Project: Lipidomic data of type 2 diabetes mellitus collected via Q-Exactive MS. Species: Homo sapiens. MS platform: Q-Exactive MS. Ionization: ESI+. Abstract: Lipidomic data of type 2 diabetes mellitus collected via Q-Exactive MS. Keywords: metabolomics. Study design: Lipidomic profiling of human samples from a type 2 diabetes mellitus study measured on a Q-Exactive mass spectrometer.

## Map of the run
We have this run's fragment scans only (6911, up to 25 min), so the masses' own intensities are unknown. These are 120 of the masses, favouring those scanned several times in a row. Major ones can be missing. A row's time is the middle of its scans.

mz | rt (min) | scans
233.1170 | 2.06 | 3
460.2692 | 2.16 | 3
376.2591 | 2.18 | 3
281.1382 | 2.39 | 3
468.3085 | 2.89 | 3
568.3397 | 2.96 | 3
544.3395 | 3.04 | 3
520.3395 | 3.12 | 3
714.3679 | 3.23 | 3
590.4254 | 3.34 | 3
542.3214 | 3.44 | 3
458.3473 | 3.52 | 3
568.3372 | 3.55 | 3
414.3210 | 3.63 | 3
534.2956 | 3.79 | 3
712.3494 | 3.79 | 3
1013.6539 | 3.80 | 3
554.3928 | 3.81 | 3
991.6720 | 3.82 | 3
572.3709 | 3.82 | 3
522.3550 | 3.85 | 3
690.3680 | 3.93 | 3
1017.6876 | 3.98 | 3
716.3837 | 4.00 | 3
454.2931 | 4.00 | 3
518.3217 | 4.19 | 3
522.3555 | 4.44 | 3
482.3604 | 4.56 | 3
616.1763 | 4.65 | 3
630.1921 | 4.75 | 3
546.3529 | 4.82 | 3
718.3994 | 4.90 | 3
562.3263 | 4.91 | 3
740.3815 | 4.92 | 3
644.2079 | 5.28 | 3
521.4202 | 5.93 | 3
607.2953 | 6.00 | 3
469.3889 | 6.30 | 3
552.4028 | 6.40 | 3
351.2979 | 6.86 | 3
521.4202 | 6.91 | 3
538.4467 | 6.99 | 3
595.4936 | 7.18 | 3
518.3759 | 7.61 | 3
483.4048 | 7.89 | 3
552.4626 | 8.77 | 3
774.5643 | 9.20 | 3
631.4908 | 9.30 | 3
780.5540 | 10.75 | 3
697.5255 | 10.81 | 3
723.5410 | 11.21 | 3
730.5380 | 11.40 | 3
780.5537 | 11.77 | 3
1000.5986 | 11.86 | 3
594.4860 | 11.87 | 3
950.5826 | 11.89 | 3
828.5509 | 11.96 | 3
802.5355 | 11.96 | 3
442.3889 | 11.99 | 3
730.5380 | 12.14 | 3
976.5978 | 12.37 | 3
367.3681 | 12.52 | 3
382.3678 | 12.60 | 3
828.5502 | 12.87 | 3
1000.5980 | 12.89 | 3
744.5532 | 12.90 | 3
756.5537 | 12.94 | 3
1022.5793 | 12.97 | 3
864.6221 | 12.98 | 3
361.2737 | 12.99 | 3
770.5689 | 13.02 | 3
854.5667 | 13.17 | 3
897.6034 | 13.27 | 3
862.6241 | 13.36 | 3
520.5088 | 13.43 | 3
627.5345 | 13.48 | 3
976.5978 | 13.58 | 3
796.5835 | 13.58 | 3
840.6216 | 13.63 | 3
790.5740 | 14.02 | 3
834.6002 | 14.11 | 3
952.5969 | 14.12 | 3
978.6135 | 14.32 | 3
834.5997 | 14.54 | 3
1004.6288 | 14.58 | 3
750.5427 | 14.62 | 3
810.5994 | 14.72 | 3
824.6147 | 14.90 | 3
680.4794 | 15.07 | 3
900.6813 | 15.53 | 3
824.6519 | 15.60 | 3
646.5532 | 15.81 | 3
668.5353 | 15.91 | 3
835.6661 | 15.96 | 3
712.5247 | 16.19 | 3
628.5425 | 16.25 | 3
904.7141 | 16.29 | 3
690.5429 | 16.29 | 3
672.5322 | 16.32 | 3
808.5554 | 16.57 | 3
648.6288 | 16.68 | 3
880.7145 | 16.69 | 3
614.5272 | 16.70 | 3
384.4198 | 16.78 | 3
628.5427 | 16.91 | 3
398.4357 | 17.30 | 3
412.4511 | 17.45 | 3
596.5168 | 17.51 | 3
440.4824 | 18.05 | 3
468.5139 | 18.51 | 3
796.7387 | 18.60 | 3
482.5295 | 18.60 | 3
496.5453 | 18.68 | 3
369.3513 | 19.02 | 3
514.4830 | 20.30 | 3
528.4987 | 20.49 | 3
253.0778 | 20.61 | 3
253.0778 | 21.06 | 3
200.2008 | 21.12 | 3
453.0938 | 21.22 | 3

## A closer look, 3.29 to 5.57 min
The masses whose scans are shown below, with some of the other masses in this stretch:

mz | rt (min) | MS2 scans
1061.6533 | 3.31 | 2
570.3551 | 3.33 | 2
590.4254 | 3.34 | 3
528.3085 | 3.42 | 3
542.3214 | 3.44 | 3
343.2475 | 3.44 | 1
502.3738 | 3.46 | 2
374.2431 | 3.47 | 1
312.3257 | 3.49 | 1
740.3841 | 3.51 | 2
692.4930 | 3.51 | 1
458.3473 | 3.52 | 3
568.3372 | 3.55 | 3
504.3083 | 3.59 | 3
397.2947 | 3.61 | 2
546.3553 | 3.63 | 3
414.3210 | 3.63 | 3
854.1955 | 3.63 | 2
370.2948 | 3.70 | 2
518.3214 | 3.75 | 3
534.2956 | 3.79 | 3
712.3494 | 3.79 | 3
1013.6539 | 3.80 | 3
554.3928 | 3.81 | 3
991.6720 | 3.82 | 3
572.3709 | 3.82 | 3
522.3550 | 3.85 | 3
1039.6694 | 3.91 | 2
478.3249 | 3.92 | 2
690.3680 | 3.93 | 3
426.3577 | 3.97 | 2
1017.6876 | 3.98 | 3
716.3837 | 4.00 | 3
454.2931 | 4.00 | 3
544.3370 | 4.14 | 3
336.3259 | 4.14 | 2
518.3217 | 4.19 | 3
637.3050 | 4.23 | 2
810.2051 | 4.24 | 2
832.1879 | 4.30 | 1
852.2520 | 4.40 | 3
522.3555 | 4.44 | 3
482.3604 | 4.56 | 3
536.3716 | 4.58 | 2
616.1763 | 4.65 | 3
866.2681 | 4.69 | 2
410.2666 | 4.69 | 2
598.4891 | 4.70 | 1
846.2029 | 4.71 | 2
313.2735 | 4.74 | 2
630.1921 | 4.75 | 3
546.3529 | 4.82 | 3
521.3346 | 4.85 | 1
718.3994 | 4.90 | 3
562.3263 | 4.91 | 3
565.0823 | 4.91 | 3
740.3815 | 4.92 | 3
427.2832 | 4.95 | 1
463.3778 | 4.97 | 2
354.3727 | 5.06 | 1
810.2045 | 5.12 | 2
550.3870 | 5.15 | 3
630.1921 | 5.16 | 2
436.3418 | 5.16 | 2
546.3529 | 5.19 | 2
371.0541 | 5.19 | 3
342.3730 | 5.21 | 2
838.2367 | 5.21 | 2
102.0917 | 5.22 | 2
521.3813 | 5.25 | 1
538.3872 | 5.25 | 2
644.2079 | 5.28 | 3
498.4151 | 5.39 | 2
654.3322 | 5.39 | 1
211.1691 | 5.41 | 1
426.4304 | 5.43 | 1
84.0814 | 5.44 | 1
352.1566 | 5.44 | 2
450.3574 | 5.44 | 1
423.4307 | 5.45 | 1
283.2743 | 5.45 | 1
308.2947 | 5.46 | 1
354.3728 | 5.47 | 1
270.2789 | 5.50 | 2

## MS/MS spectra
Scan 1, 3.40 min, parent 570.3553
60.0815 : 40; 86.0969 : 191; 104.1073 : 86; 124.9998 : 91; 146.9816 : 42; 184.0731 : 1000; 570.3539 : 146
Composition C30H53NO7P+; not identified further. Likely class: Glycerophospholipids.
Assigned peaks: 60.0815: C3H10N+ | 86.0969: C5H12N+ | 104.1073: C5H14NO+ | 124.9998: C2H6O4P+ | 184.0731: C5H15NO4P+ | 570.3539: C30H53NO7P+ precursor

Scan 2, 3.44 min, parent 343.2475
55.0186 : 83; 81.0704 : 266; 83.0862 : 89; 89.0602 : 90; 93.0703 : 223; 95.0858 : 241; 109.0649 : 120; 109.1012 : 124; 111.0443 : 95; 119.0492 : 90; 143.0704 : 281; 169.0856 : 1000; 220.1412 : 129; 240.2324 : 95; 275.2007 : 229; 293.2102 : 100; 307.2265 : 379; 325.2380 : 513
C19H35O5+; most likely C19H34O5 as [M+H]+. No structure assigned.
Assigned peaks: 55.0186: C3H3O+ | 81.0704: C6H9+ | 83.0862: C6H11+ | 93.0703: C7H9+ | 95.0858: C7H11+ | 109.0649: C7H9O+ | 109.1012: C8H13+ | 111.0443: C6H7O2+ | 119.0492: C8H7O+ | 143.0704: C7H11O3+ | 169.0856: C9H13O3+ | 275.2007: C18H27O2+ | 325.2380: C19H33O4+

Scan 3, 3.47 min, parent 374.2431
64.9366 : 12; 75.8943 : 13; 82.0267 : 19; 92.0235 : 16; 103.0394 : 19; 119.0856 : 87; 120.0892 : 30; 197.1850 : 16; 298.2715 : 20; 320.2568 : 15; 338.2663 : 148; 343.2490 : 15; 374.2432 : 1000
Best ion formula, uncertain: C21H32N3O3+. This scan alone may not settle the call.

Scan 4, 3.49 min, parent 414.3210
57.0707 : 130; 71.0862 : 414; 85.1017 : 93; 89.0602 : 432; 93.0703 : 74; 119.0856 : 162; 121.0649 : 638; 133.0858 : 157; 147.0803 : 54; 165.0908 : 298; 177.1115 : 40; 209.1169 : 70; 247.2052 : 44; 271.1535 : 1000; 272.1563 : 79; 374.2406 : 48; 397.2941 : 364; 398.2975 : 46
Composition C23H44NO5+; not identified further.
Assigned peaks: 57.0707: C4H9+ | 71.0862: C5H11+ | 85.1017: C6H13+ | 93.0703: C7H9+ | 119.0856: C9H11+ | 121.0649: C8H9O+ | 147.0803: C10H11O+ | 165.0908: C10H13O2+ | 209.1169: C12H17O3+

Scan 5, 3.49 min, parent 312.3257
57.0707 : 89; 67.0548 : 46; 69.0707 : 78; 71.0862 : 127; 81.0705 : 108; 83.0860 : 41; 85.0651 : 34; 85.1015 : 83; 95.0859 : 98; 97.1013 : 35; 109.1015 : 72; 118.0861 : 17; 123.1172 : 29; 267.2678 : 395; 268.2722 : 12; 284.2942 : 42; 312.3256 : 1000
Composition C20H42NO+; not identified further.
Assigned peaks: 57.0707: C4H9+ | 67.0548: C5H7+ | 69.0707: C5H9+ | 71.0862: C5H11+ | 81.0705: C6H9+ | 83.0860: C6H11+ | 85.0651: C5H9O+ | 85.1015: C6H13+ | 95.0859: C7H11+ | 97.1013: C7H13+ | 109.1015: C8H13+ | 123.1172: C9H15+ | 312.3256: C20H42NO+ precursor

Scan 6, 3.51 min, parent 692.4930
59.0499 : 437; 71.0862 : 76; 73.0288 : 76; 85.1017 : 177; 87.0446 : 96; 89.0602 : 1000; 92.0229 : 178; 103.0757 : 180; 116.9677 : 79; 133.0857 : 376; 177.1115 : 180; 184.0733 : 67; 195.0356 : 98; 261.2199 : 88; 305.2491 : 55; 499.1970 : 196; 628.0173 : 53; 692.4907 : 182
C36H70NO11+; most likely C36H66O11 as [M+NH4]+. No structure assigned. Likely class: Phenol ethers.
Candidates for C36H66O11 [M+NH4]+, with the chance of each: CCCCCCCCCCc1ccc(OCCOCCOCCOCCOCCOCCOCCOCCOCCOCCO)cc1 (in silico), p=17% | CCCCCc1ccc(OCCOCCOCCOCCOCCOCCOCCOCCOCCOCCO)c(CCCCC)c1, p=7% | CCCCCCCCCCc1ccccc1OCCOCCOCCOCCOCCOCCOCCOCCOCCOCCO, p=4% | something else, p=72%
Assigned peaks: 59.0499: C3H7O+ | 71.0862: C5H11+ | 73.0288: C3H5O2+ | 85.1017: C6H13+ | 87.0446: C4H7O2+ | 89.0602: C4H9O2+ | 103.0757: C5H11O2+ | 133.0857: C6H13O3+ | 305.2491: C20H33O2+ | 692.4907: C36H70NO11+ precursor

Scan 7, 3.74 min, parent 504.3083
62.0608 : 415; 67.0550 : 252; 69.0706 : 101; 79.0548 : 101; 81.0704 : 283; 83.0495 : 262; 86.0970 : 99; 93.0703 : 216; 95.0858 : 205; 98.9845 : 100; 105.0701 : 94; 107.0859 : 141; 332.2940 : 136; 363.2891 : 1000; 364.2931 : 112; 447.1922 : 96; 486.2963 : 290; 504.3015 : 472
lysophosphatidylethanolamine; LPE 20:3; C25H46NO7P; [M+H]+.
Assigned peaks: 62.0608: C2H8NO+ | 67.0550: C5H7+ | 69.0706: C5H9+ | 79.0548: C6H7+ | 81.0704: C6H9+ | 83.0495: C5H7O+ | 93.0703: C7H9+ | 95.0858: C7H11+ | 98.9845: H4O4P+ | 105.0701: C8H9+ | 107.0859: C8H11+

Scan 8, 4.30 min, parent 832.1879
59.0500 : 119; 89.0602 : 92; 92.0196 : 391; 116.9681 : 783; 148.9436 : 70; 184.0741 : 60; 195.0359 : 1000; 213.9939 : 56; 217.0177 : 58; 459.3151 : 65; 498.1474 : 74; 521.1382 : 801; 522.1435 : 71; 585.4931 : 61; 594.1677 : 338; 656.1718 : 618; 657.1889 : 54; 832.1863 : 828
Fragments with one fitting formula: 89.0602 C4H9O2+.

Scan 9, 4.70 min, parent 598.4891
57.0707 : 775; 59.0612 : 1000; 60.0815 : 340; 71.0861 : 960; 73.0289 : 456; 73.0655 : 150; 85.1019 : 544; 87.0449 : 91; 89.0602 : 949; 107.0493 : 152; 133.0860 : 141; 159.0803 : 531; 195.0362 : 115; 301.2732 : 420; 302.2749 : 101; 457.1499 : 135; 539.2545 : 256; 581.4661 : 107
Best ion formula, uncertain: C31H68NO9+.
Assigned peaks: 57.0707: C4H9+ | 71.0861: C5H11+ | 73.0289: C3H5O2+ | 73.0655: C4H9O+ | 85.1019: C6H13+ | 87.0449: C4H7O2+ | 107.0493: C7H7O+ | 159.0803: C11H11O+

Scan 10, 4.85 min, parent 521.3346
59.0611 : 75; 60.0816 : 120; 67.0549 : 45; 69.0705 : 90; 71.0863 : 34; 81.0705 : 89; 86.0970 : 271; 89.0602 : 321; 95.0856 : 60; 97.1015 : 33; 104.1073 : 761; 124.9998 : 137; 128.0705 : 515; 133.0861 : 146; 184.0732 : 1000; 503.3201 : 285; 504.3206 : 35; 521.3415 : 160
Formula only (level 4): C25H49N2O7P, [M+H]+.
Assigned peaks: 59.0611: C2H7N2+ | 60.0816: C3H10N+ | 67.0549: C5H7+ | 69.0705: C5H9+ | 81.0705: C6H9+ | 86.0970: C5H12N+ | 95.0856: C7H11+ | 104.1073: C5H14NO+ | 124.9998: C2H6O4P+ | 128.0705: C6H10NO2+ | 184.0732: C5H15NO4P+ | 521.3415: C25H50N2O7P+ precursor

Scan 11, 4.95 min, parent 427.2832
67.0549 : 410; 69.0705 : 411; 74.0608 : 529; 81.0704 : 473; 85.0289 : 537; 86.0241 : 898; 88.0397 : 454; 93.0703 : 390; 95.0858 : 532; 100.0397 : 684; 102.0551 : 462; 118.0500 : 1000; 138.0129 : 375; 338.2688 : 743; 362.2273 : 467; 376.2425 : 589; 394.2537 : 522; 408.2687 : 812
Fragments with one fitting formula: 118.0500 C4H8NO3+, 102.0551 C4H8NO2+, 100.0397 C4H6NO2+, 95.0858 C7H11+, 93.0703 C7H9+, 88.0397 C3H6NO2+, 86.0241 C3H4NO2+, 85.0289 C4H5O2+, 81.0704 C6H9+, 69.0705 C5H9+, 67.0549 C5H7+.

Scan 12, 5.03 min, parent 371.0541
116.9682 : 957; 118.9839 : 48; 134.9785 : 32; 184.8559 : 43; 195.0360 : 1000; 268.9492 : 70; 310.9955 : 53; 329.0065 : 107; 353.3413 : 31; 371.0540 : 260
Reads as metal adduct ion.

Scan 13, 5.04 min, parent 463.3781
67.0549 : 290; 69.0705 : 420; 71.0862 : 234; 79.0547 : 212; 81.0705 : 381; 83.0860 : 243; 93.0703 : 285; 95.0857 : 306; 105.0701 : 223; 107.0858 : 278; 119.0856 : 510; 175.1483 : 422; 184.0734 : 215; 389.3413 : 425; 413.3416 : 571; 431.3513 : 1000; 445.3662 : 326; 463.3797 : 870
C29H51O4+; most likely C29H50O4 as [M+H]+. No structure assigned.
Assigned peaks: 67.0549: C5H7+ | 69.0705: C5H9+ | 71.0862: C5H11+ | 79.0547: C6H7+ | 81.0705: C6H9+ | 83.0860: C6H11+ | 93.0703: C7H9+ | 95.0857: C7H11+ | 105.0701: C8H9+ | 107.0858: C8H11+ | 119.0856: C9H11+ | 175.1483: C13H19+ | 413.3416: C28H45O2+ | 463.3797: C29H51O4+ precursor

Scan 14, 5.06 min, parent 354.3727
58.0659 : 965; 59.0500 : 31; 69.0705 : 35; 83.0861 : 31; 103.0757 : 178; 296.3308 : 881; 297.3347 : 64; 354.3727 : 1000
Best ion formula, uncertain: C23H48NO+. This scan alone may not settle the call.

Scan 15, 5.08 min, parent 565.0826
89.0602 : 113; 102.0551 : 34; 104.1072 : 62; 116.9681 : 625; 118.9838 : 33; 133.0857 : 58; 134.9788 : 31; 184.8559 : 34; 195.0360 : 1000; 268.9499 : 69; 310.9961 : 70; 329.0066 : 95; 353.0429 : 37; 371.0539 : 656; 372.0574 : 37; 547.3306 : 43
Fragments with one fitting formula: 104.1072 C5H14NO+, 89.0602 C4H9O2+.

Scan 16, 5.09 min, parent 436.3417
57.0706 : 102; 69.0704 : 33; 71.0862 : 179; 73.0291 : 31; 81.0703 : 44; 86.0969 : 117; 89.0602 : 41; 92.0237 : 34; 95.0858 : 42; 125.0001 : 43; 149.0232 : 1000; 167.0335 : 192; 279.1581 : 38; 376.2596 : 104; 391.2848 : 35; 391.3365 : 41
C26H46NO4+; most likely C26H42O4 as [M+NH4]+. No structure assigned.
Candidates for C26H42O4 [M+NH4]+, with the chance of each: Dinonyl phthalate, CCCCCCCCCOC(=O)c1ccccc1C(=O)OCCCCCCCCC, p=11% | Octyl decyl phthalate, CCCCCCCCCCOC(=O)c1ccccc1C(=O)OCCCCCCCC, p=5% | 1-O-heptyl 2-O-undecyl benzene-1,2-dicarboxylate, CCCCCCCCCCCOC(=O)c1ccccc1C(=O)OCCCCCCC, p=4% | bis(2-ethylheptyl) benzene-1,2-dicarboxylate, CCCCCC(CC)COC(=O)c1ccccc1C(=O)OCC(CC)CCCCC, p=3% | something else, p=77%
Assigned peaks: 57.0706: C4H9+ | 71.0862: C5H11+ | 81.0703: C6H9+ | 95.0858: C7H11+ | 149.0232: C8H5O3+ | 167.0335: C8H7O4+

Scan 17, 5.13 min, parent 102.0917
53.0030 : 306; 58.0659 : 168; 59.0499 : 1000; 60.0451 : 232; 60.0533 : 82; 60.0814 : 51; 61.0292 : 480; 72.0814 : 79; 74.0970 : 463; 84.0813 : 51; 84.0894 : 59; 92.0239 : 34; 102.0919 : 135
Best ion formula, uncertain: C5H12NO+.
Assigned peaks: 58.0659: C3H8N+ | 59.0499: C3H7O+ | 60.0451: C2H6NO+ | 60.0814: C3H10N+ | 72.0814: C4H10N+ | 74.0970: C4H12N+ | 84.0813: C5H10N+ | 102.0919: C5H12NO+ precursor

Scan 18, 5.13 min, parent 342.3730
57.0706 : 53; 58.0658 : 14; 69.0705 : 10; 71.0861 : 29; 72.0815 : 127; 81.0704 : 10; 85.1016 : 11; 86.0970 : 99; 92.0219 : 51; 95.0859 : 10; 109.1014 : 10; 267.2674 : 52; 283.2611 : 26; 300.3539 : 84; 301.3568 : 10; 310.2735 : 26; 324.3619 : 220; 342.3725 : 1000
C22H48NO+; most likely C22H47NO as [M+H]+. No structure assigned.

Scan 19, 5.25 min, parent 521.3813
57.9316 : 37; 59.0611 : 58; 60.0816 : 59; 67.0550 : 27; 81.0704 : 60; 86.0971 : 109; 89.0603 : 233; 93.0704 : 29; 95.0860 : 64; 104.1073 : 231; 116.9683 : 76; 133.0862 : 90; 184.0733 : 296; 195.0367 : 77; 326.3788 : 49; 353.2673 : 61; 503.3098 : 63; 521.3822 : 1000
Fragments with one fitting formula: 133.0862 C6H13O3+, 104.1073 C5H14NO+, 95.0860 C7H11+, 93.0704 C7H9+, 89.0603 C4H9O2+, 86.0971 C5H12N+, 81.0704 C6H9+. Commonly read as 133.0862 (polyethylene glycol unit), 104.1073 (choline), 89.0603 (polyethylene glycol unit), though other structures fit.

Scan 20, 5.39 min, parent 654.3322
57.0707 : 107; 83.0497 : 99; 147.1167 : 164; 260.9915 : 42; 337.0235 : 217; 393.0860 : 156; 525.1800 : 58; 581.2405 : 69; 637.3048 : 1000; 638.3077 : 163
Best ion formula, uncertain: C33H54NO8P2+.

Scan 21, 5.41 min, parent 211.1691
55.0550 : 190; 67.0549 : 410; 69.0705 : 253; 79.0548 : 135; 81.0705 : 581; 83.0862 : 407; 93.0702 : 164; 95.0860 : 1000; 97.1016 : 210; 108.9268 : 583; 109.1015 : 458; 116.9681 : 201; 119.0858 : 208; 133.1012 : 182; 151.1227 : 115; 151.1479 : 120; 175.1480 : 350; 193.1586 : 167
Likely the lipid FA 13:1;O (C13H24O3, [M+H-H2O]+).
Assigned peaks: 55.0550: C4H7+ | 67.0549: C5H7+ | 69.0705: C5H9+ | 79.0548: C6H7+ | 81.0705: C6H9+ | 83.0862: C6H11+ | 93.0702: C7H9+ | 95.0860: C7H11+ | 97.1016: C7H13+ | 109.1015: C8H13+ | 133.1012: C10H13+ | 151.1479: C11H19+ | 175.1480: C13H19+ | 193.1586: C13H21O+

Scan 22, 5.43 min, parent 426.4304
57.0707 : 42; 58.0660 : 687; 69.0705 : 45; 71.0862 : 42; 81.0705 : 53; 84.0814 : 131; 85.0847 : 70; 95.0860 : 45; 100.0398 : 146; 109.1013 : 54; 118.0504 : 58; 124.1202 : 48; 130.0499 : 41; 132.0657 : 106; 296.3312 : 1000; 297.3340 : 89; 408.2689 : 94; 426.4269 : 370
Best ion formula, uncertain: C27H56NO2+.
Assigned peaks: 57.0707: C4H9+ | 58.0660: C3H8N+ | 69.0705: C5H9+ | 71.0862: C5H11+ | 81.0705: C6H9+ | 84.0814: C5H10N+ | 95.0860: C7H11+ | 109.1013: C8H13+ | 296.3312: C20H42N+ | 426.4269: C27H56NO2+ precursor

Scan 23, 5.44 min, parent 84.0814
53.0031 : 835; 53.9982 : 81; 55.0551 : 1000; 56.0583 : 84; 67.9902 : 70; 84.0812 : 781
Best ion formula, uncertain: C5H10N+.
Assigned peaks: 55.0551: C4H7+ | 84.0812: C5H10N+ precursor

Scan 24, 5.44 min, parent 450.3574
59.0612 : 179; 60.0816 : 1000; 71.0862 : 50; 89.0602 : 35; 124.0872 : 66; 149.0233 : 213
Best ion formula, uncertain: C27H48NO4+. This scan alone may not settle the call.
Assigned peaks: 71.0862: C5H11+ | 149.0233: C8H5O3+

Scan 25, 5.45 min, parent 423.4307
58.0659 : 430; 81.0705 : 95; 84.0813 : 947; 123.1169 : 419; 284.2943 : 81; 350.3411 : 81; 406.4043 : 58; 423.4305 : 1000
[M+H]+ of C27H54N2O; probably N-(2,2,6,6-tetramethylpiperidin-4-yl)octadecanamide, CCCCCCCCCCCCCCCCCC(=O)NC1CC(C)(C)NC(C)(C)C1 or a near isomer.
Assigned peaks: 58.0659: C3H8N+ | 81.0705: C6H9+ | 84.0813: C5H10N+ | 123.1169: C9H15+ | 423.4305: C27H55N2O+ precursor

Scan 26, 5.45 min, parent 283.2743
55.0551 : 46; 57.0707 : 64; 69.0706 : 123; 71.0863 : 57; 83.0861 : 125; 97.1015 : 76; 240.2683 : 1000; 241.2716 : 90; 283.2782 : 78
C17H35N2O+; most likely C17H34N2O as [M+H]+. No structure assigned.
Candidates for C17H34N2O [M+H]+, with the chance of each: [(Z)-hexadec-7-enyl]urea, CCCCCCCCC=CCCCCCCNC(N)=O, p=44% | something else, p=56%
Assigned peaks: 55.0551: C4H7+ | 57.0707: C4H9+ | 69.0706: C5H9+ | 71.0863: C5H11+ | 83.0861: C6H11+ | 97.1015: C7H13+ | 240.2683: C16H34N+ | 283.2782: C17H35N2O+ precursor

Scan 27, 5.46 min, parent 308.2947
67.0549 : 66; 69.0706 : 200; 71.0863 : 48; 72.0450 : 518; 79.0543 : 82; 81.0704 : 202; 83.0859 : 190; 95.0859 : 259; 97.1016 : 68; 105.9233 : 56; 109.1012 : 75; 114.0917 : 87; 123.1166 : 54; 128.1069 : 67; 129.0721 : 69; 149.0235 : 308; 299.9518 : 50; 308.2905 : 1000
Fragments with one fitting formula: 128.1069 C7H14NO+, 114.0917 C6H12NO+, 109.1012 C8H13+, 97.1016 C7H13+, 95.0859 C7H11+, 83.0859 C6H11+, 81.0704 C6H9+, 79.0543 C6H7+, 72.0450 C3H6NO+, 67.0549 C5H7+.

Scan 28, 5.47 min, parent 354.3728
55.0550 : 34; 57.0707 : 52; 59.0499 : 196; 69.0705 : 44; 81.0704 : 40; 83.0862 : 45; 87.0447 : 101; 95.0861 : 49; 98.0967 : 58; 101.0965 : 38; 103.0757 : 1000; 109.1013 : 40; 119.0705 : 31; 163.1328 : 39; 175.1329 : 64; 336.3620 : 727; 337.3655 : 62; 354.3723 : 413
Best ion formula, uncertain: C23H48NO+.

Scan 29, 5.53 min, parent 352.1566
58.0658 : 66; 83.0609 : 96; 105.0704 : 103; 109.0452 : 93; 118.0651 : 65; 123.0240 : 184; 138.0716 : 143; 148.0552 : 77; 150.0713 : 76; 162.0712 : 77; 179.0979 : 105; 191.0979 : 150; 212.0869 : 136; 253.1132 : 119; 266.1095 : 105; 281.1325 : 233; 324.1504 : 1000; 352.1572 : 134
Fragments with one fitting formula: 118.0651 C8H8N+, 105.0704 C8H9+, 83.0609 C4H7N2+.

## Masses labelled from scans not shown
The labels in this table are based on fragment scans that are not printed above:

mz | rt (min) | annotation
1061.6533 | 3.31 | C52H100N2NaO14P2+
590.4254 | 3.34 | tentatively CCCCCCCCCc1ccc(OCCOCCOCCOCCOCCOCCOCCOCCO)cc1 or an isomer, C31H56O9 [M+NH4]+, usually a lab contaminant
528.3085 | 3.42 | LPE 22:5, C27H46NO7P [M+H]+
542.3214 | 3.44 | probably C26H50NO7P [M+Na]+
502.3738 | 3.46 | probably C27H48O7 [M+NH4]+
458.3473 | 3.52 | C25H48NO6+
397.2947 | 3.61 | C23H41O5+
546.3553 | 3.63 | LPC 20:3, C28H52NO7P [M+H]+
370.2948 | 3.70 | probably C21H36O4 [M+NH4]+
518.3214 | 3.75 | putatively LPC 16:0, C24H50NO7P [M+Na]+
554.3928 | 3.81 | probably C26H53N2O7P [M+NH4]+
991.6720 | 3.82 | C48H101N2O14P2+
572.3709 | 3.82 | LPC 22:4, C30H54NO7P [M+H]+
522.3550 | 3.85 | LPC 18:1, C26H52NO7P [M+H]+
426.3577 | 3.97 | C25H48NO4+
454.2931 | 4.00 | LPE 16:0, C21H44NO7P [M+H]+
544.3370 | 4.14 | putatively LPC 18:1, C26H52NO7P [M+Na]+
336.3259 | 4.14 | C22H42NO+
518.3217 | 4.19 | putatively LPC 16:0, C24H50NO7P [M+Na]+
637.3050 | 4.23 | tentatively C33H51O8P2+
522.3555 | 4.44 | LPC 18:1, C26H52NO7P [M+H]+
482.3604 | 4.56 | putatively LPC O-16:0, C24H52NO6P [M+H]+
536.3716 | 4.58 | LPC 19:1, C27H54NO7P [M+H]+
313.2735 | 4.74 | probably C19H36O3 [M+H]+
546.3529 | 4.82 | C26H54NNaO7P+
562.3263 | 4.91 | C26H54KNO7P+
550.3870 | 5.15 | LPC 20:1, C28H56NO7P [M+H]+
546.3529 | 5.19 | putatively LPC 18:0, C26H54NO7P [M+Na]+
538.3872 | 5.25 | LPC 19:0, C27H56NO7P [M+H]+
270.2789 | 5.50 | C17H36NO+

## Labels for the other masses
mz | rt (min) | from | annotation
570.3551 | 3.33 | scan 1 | C30H53NO7P+
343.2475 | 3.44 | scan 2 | probably C19H34O5 [M+H]+
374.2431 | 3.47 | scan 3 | tentatively C21H32N3O3+
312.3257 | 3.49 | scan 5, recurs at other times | C20H42NO+ (perhaps background, or a peak's tail)
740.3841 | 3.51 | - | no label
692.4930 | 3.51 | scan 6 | probably C36H66O11 [M+NH4]+
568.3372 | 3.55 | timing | probably [M+Na]+ of the molecule that gives 546.3553 (LPC 20:3)
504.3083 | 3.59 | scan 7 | LPE 20:3, C25H46NO7P [M+H]+
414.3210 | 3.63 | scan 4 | C23H44NO5+
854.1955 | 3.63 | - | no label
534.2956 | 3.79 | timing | probably [M+K]+ of the molecule that gives 518.3214 (putatively LPC 16:0)
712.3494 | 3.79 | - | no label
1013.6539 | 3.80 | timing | probably [2M+Na]+ of the molecule that gives 518.3214 (putatively LPC 16:0)
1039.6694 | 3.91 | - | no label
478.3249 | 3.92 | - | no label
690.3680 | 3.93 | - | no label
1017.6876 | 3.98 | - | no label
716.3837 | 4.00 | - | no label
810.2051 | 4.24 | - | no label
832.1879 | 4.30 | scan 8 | no label
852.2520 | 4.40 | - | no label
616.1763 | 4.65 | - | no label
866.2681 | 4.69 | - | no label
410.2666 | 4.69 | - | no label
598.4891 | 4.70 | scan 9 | tentatively C31H68NO9+
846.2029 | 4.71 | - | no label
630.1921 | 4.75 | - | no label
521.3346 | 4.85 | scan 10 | probably C25H49N2O7P [M+H]+
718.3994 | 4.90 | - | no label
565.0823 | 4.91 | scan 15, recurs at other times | no label (perhaps background, or a peak's tail)
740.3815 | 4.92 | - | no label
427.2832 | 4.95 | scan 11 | no label
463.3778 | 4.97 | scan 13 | probably C29H50O4 [M+H]+
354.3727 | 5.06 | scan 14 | tentatively C23H48NO+
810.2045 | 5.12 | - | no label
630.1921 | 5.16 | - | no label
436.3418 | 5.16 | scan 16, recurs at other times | probably C26H42O4 [M+NH4]+ (perhaps background, or a peak's tail)
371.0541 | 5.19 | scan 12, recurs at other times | probably a metal adduct ion (perhaps background, or a peak's tail)
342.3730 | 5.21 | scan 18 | probably C22H47NO [M+H]+
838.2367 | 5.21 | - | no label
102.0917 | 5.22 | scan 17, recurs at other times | tentatively C5H12NO+ (perhaps background, or a peak's tail)
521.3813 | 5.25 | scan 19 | no label
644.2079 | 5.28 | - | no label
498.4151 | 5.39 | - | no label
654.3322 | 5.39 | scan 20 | tentatively C33H54NO8P2+
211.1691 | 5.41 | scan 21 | likely FA 13:1;O, C13H24O3 [M+H-H2O]+
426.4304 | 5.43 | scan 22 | tentatively C27H56NO2+
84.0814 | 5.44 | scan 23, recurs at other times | tentatively C5H10N+ (perhaps background, or a peak's tail)
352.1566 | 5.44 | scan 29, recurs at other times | no label (perhaps background, or a peak's tail)
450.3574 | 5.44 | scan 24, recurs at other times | tentatively C27H48NO4+ (perhaps background, or a peak's tail)
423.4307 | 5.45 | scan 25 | likely N-(2,2,6,6-tetramethylpiperidin-4-yl)octadecanamide or an isomer, C27H54N2O [M+H]+, usually a lab contaminant
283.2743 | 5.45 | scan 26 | probably C17H34N2O [M+H]+
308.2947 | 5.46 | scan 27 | no label
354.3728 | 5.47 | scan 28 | tentatively C23H48NO+

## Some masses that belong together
- At 3.63 min, 2 masses probably come from one molecule, LPC 20:3 (C28H52NO7P): 546.3553 [M+H]+ and 568.3372 [M+Na]+.
- At 3.75 min, 3 masses probably come from one molecule, putatively LPC 16:0 (C24H50NO7P): 518.3214 [M+Na]+, 534.2956 [M+K]+ and 1013.6539 [2M+Na]+.